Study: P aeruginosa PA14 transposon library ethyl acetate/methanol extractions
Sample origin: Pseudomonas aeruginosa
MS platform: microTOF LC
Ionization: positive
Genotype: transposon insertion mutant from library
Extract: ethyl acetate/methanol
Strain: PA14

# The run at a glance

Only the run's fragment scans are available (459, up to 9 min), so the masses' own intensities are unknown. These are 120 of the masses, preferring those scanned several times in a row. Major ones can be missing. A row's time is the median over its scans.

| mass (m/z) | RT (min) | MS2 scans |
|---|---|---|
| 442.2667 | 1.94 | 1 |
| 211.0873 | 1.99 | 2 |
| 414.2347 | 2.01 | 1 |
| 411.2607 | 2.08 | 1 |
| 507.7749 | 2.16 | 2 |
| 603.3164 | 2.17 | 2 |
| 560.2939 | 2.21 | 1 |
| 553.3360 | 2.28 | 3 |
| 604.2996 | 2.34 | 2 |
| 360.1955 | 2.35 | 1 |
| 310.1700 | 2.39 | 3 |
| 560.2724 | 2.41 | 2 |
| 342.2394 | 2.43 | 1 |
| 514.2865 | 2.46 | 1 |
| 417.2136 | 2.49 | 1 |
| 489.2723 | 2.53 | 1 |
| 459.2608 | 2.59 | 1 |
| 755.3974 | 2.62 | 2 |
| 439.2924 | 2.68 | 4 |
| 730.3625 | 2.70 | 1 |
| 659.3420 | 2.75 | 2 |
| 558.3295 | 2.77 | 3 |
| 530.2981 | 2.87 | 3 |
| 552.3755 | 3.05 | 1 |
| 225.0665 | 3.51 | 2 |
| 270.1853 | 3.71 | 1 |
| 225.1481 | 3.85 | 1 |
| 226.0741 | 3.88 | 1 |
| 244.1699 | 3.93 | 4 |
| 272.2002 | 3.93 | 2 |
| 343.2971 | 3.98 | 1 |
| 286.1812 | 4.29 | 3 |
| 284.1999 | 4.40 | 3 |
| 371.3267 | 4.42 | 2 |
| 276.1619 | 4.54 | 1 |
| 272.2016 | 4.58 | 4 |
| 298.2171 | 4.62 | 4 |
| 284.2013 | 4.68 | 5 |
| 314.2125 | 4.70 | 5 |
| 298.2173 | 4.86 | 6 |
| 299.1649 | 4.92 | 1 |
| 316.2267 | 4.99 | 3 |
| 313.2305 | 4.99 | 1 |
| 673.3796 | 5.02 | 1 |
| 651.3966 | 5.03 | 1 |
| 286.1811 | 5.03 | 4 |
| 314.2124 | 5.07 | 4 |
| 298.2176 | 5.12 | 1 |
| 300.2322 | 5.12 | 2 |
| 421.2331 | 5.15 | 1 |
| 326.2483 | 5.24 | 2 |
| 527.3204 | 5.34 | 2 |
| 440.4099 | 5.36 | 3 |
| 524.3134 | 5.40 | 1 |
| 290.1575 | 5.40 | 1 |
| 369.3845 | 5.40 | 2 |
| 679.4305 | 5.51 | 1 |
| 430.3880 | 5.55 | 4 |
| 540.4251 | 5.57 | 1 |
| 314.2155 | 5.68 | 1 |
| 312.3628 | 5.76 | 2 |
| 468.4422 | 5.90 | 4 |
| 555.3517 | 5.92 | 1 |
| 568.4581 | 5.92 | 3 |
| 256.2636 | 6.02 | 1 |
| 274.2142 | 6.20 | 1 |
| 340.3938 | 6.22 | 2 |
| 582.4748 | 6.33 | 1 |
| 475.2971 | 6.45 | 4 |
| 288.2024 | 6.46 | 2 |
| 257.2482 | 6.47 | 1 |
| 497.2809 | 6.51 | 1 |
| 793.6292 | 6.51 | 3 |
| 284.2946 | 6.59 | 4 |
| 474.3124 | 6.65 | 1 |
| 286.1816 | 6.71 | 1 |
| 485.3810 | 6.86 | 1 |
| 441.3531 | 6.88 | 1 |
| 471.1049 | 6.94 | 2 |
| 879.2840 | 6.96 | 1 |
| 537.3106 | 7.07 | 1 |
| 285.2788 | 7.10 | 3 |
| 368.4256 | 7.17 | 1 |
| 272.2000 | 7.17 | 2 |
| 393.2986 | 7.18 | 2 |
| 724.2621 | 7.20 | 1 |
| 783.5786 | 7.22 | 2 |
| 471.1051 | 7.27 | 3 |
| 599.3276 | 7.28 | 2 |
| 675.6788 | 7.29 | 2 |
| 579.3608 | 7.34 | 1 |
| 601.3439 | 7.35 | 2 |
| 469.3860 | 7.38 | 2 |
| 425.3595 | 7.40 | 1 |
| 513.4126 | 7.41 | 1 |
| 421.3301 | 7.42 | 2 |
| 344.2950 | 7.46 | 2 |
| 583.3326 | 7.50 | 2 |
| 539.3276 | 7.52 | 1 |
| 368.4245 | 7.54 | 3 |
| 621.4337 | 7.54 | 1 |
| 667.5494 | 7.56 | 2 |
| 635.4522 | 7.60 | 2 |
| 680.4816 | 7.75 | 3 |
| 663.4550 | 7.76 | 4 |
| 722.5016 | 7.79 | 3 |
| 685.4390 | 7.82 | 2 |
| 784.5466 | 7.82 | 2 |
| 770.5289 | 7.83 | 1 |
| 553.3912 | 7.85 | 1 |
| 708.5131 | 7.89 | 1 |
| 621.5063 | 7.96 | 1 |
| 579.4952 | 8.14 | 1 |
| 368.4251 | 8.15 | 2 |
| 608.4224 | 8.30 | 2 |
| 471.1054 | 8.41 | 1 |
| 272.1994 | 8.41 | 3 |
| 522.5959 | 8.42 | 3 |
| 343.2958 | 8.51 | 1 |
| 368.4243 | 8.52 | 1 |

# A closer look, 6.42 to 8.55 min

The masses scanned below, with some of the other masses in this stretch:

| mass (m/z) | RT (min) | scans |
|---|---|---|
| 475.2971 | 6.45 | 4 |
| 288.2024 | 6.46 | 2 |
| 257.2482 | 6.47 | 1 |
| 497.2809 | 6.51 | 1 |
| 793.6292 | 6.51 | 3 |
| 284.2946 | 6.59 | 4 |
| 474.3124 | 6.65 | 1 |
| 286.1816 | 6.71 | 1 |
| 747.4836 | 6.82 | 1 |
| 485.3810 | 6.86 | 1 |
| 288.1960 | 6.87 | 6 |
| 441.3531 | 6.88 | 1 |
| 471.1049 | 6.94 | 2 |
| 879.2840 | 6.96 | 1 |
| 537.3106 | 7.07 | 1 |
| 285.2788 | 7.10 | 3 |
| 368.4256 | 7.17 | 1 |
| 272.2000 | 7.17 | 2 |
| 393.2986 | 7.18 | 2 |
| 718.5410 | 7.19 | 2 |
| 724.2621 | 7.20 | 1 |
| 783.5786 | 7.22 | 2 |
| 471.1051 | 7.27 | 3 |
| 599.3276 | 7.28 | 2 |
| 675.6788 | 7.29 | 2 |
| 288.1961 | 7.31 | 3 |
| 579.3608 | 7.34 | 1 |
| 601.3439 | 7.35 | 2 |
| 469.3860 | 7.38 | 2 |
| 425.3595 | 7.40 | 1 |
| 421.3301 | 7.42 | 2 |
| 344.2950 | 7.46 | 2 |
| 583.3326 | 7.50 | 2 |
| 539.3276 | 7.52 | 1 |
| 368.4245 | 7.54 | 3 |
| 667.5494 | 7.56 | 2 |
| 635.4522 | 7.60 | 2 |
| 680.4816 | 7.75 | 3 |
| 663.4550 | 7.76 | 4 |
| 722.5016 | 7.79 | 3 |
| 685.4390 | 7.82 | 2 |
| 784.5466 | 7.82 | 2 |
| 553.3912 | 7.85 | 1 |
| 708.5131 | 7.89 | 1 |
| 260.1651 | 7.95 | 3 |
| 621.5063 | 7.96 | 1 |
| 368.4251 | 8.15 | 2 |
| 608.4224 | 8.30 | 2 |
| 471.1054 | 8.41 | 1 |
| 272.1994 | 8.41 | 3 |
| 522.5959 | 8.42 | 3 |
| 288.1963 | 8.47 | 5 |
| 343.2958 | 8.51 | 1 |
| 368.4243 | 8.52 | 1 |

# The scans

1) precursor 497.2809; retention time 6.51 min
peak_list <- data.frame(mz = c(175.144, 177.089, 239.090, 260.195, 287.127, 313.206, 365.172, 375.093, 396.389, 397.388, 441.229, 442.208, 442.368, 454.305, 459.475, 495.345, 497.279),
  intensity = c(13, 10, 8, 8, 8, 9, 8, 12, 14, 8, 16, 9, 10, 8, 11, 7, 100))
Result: Composition C28H43NaO4P+; not identified further. This ion alone may not settle the call.

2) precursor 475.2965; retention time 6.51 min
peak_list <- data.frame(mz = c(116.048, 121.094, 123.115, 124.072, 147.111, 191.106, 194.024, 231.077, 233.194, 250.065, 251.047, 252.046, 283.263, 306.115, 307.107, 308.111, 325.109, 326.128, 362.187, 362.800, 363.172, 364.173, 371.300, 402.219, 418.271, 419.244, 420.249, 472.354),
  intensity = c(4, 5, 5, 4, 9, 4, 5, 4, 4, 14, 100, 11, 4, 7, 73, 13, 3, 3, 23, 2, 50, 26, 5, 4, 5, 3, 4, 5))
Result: [M+H]+ of C28H43O4P; best candidate, uncertain: bis(2,4-ditert-butylphenyl) hydrogen phosphate, CC(C)(C)c1ccc(OP(=O)(O)Oc2ccc(C(C)(C)C)cc2C(C)(C)C)c(C(C)(C)C)c1. This scan alone may not settle the call.
Possible structures for C28H43O4P [M+H]+ (probability):
  bis(2,4-ditert-butylphenyl) hydrogen phosphate, CC(C)(C)c1ccc(OP(=O)(O)Oc2ccc(C(C)(C)C)cc2C(C)(C)C)c(C(C)(C)C)c1 (0.59)
  none of these (0.41)

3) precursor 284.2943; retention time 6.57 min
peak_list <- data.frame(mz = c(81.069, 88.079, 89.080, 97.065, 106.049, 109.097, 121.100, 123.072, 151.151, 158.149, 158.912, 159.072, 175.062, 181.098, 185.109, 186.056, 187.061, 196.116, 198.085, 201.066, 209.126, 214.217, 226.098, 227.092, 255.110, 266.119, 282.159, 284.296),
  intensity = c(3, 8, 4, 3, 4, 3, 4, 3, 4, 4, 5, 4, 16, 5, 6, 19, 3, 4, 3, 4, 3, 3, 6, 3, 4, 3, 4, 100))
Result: Ion formula probably C18H38NO+.

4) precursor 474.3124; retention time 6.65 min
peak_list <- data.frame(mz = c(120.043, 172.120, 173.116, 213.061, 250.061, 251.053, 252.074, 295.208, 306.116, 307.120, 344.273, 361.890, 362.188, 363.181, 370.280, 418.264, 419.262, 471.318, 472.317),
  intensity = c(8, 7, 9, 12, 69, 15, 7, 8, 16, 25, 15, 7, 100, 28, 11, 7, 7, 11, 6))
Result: Ion formula probably C28H45NO3P+. This scan alone may not settle the call.
Possible structures for C28H44NO3P [M+H]+ (probability):
  CC(C)(C)c1ccc(OP(N)(=O)Oc2ccc(C(C)(C)C)cc2C(C)(C)C)c(C(C)(C)C)c1 (in silico) (0.10)
  none of these (0.90)

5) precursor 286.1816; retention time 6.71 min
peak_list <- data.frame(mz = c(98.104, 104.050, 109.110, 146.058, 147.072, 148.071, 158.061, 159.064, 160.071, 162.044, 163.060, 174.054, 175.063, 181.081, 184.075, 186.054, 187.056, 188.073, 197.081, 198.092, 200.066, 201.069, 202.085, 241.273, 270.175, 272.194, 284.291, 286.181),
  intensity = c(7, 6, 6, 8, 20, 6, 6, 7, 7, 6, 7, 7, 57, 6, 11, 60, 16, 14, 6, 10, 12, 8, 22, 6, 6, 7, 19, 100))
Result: Ion formula probably C18H24NO2+.
Possible structures for C18H23NO2 [M+H]+ (probability):
  1-hydroxy-2-(non-1-en-1-yl)quinolin-4-one, CCCCCCCC=Cc1cc(=O)c2ccccc2n1O (0.19)
  1-hydroxy-2-[(E)-non-2-enyl]quinolin-4-one, CCCCCCC=CCc1cc(=O)c2ccccc2n1O (0.03)
  none of these (0.78)

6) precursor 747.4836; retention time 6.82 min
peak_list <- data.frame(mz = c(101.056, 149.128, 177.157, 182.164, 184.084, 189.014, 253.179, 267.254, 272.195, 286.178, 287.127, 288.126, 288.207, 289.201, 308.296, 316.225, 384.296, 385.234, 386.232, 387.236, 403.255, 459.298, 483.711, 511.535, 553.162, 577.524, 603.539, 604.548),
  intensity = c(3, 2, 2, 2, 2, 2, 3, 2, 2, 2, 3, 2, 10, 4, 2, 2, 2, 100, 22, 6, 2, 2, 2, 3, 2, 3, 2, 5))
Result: Ion formula probably C44H68NaO8+. This scan alone may not settle the call.

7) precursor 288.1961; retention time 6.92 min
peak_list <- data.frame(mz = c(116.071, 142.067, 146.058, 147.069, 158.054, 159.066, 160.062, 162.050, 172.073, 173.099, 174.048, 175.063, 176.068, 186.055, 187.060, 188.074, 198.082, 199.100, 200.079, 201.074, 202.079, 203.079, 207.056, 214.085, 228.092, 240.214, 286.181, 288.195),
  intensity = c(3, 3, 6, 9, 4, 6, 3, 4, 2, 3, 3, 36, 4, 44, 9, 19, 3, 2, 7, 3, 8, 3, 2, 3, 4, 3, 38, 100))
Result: Composition C18H26NO2+; not identified further.

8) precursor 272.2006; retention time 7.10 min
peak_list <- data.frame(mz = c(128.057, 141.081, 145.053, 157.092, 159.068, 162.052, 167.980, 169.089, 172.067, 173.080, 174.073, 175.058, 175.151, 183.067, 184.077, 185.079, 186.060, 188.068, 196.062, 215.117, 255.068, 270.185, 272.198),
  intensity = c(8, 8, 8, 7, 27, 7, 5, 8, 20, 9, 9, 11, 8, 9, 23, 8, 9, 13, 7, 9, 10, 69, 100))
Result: Ion formula probably C18H26NO+.

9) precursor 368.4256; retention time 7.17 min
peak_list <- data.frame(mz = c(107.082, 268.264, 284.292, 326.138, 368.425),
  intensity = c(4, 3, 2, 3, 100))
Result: Ion formula probably C25H54N+.

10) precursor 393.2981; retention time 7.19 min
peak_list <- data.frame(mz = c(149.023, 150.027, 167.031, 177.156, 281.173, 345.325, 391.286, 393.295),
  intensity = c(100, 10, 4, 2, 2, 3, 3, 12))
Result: C22H42NaO4+; most likely C22H42O4 as [M+Na]+. No structure assigned.

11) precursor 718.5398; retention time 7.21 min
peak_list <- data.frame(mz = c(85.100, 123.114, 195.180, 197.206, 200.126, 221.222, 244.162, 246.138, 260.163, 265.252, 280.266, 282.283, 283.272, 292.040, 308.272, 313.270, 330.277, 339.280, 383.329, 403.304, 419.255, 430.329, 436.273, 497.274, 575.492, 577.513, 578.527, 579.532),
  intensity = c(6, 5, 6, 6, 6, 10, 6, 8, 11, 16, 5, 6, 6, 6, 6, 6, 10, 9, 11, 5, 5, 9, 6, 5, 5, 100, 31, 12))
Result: C39H77NO8P+; most likely C39H76NO8P as [M+H]+. No structure assigned. Likely class: Glycerophospholipids.

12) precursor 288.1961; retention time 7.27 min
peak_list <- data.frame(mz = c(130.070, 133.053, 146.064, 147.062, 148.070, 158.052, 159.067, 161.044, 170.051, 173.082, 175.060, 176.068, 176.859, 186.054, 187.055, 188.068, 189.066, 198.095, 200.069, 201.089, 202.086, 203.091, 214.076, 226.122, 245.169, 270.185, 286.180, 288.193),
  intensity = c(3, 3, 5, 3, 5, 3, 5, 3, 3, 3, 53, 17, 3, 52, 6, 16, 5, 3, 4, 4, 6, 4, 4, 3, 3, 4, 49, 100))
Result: Composition C18H26NO2+; not identified further.

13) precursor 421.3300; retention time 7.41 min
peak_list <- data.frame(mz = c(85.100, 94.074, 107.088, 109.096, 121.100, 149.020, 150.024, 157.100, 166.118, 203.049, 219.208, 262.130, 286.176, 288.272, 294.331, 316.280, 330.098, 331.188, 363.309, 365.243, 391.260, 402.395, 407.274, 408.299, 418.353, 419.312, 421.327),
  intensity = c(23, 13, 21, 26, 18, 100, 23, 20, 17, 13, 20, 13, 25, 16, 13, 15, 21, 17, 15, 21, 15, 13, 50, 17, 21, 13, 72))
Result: Ion formula probably C26H45O4+. Some main peaks are unassigned, so the spectrum may be mixed.

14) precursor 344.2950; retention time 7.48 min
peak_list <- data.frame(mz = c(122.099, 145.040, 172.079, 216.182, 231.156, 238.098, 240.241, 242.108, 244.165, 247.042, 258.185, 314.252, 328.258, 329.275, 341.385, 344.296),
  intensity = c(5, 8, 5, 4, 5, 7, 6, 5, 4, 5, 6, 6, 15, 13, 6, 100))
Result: Ion formula probably C23H38NO+. This scan alone may not settle the call.

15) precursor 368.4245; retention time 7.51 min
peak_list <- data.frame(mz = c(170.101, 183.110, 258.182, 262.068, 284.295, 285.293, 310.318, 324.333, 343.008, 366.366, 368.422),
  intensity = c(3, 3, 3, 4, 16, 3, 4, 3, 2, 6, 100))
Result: Ion formula probably C25H54N+. This scan alone may not settle the call.

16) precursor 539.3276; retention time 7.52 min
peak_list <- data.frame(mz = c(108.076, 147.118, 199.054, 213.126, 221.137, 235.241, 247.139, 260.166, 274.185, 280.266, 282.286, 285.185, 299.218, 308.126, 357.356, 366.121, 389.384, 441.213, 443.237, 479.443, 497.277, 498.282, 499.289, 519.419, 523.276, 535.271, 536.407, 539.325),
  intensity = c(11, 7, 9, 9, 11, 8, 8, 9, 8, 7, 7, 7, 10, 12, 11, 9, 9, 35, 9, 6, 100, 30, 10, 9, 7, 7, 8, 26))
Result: C31H49NaO4P+; most likely C31H49O4P as [M+Na]+. No structure assigned. This ion alone may not settle the call.

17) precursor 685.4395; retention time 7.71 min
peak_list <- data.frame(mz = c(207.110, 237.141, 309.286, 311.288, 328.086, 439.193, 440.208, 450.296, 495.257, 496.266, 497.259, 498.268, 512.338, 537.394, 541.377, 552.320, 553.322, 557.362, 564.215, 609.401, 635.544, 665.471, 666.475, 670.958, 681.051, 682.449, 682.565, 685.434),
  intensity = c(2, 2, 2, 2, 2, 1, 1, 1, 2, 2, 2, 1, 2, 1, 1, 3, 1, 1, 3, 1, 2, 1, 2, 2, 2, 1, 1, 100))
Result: Composition C42H63NaO4P+; not identified further. This ion alone may not settle the call.

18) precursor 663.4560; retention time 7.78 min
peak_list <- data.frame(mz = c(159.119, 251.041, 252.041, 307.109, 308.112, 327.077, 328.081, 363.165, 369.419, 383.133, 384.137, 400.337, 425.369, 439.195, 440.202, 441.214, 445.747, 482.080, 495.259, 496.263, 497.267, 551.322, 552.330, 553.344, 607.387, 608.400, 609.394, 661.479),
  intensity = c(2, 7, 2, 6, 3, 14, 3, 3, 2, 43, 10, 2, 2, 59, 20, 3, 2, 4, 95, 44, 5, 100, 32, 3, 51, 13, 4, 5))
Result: [M+H]+ of C42H63O4P, probably Tris(2,4-di-tert-butylphenyl)phosphate, CC(C)(C)c1ccc(OP(=O)(Oc2ccc(C(C)(C)C)cc2C(C)(C)C)Oc2ccc(C(C)(C)C)cc2C(C)(C)C)c(C(C)(C)C)c1. Some main peaks are unassigned, so the spectrum may be mixed.

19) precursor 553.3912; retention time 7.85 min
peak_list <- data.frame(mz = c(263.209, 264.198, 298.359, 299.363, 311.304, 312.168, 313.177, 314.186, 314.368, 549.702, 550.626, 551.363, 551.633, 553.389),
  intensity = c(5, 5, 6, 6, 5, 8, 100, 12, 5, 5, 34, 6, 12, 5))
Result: Ion formula probably C30H58NaO5S+. This scan alone may not settle the call.
Possible structures for C30H58O5S [M+Na]+ (probability):
  Didodecyl 3,3'-sulphinylbispropionate, CCCCCCCCCCCCOC(=O)CC[S+]([O-])CCC(=O)OCCCCCCCCCCCC (0.24)
  none of these (0.76)

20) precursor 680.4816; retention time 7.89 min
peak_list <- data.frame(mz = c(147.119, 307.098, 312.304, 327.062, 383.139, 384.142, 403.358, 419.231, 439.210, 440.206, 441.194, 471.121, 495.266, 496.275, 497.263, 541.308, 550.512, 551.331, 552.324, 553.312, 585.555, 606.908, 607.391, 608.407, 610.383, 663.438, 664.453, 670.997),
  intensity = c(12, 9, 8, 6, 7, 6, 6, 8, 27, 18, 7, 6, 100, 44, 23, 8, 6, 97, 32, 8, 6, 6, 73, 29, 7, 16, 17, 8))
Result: Appears at about the same time as scan 18, and together they fit one molecule, C42H63O4P, as [M+H]+ there and [M+NH4]+ here. That would make the ion C42H67NO4P+.

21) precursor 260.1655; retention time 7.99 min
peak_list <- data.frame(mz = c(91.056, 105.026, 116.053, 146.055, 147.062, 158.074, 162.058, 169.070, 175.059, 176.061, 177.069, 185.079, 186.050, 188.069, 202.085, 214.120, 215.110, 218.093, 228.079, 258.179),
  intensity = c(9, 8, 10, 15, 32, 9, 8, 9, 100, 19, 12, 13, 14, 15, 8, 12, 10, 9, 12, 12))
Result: Ion formula probably C16H22NO2+.

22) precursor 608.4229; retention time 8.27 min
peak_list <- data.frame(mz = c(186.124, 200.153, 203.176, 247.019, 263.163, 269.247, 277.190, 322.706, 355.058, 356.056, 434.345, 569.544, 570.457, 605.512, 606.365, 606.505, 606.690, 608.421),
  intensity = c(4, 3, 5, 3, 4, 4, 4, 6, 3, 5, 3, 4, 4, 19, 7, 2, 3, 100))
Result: Ion formula probably C36H60NNaO3P+. This ion alone may not settle the call.

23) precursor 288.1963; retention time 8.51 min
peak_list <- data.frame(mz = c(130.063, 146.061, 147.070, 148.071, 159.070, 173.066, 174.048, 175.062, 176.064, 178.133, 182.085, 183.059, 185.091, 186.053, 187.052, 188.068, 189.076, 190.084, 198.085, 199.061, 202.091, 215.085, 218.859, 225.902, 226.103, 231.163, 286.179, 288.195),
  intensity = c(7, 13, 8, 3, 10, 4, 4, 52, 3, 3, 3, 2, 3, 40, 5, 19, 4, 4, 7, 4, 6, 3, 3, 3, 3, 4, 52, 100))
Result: Composition C18H26NO2+; not identified further.

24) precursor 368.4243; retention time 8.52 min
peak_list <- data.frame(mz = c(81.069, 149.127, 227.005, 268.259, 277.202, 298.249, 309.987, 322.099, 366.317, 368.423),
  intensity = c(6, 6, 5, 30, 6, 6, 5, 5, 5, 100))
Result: Ion formula probably C25H54N+. This scan alone may not settle the call.

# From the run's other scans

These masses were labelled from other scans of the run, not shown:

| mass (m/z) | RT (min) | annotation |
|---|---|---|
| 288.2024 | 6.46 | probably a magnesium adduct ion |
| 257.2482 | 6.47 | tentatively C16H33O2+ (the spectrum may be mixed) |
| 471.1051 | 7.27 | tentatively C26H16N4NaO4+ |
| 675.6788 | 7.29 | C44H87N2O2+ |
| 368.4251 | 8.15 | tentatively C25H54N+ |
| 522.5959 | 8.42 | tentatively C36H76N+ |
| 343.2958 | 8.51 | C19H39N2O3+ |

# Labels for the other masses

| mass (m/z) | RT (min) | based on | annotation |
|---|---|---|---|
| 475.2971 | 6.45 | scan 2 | tentatively bis(2,4-ditert-butylphenyl) hydrogen phosphate, C28H43O4P [M+H]+, usually a lab contaminant |
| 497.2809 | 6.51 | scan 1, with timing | probably [M+Na]+ of the molecule that gives 475.2971 (C28H43O4P), usually a lab contaminant |
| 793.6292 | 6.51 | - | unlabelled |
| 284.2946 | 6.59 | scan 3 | tentatively C18H38NO+ |
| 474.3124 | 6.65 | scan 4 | tentatively C28H45NO3P+ |
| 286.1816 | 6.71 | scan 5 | tentatively C18H24NO2+ |
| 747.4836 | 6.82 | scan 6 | tentatively C44H68NaO8+ |
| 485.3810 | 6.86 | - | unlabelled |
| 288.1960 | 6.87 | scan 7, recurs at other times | probably C18H26NO2+ (perhaps background, or a peak's tail) |
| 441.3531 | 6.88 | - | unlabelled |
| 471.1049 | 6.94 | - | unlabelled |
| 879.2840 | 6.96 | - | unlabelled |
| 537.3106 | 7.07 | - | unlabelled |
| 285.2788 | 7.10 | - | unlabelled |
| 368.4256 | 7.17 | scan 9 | tentatively C25H54N+ |
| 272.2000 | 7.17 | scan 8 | tentatively C18H26NO+ |
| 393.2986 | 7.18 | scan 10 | probably C22H42O4 [M+Na]+ |
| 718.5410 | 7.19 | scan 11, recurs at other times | probably C39H76NO8P [M+H]+ (perhaps background, or a peak's tail) |
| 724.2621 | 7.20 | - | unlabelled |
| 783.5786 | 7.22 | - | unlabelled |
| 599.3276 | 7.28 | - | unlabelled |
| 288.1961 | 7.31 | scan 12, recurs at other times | probably C18H26NO2+ (perhaps background, or a peak's tail) |
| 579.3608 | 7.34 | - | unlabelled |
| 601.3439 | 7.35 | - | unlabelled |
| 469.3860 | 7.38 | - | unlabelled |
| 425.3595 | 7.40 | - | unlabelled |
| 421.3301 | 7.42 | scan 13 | tentatively C26H45O4+ (the spectrum may be mixed) |
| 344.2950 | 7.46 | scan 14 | tentatively C23H38NO+ |
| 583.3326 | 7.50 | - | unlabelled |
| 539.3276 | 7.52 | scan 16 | probably C31H49O4P [M+Na]+ |
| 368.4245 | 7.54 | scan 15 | tentatively C25H54N+ |
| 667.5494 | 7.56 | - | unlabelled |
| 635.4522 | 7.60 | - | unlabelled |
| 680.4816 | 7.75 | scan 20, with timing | probably [M+NH4]+ of the molecule that gives 663.4550 (likely Tris(2,4-di-tert-butylphenyl)phosphate), usually a lab contaminant |
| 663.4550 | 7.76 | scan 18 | likely Tris(2,4-di-tert-butylphenyl)phosphate, C42H63O4P [M+H]+ (the spectrum may be mixed), usually a lab contaminant |
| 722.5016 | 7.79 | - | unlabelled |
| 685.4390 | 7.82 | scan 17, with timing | probably [M+Na]+ of the molecule that gives 663.4550 (likely Tris(2,4-di-tert-butylphenyl)phosphate), usually a lab contaminant |
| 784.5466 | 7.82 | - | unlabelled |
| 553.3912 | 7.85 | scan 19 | tentatively C30H58NaO5S+ |
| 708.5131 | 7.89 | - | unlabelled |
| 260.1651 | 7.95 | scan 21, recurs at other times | tentatively C16H22NO2+ (perhaps background, or a peak's tail) |
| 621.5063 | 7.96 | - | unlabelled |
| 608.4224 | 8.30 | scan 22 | tentatively C36H60NNaO3P+ |
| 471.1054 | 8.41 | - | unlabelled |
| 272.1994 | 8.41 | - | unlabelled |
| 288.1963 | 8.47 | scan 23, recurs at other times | probably C18H26NO2+ (perhaps background, or a peak's tail) |
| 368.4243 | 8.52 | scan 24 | tentatively C25H54N+ |

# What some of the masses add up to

- At 6.45 min, 2 masses probably come from one molecule, tentatively bis(2,4-ditert-butylphenyl) hydrogen phosphate (C28H43O4P), usually a lab contaminant: 475.2971 [M+H]+ and 497.2809 [M+Na]+.
- At 7.76 min, 3 masses probably come from one molecule, likely Tris(2,4-di-tert-butylphenyl)phosphate (C42H63O4P), usually a lab contaminant: 663.4550 [M+H]+, 685.4390 [M+Na]+ and 680.4816 [M+NH4]+.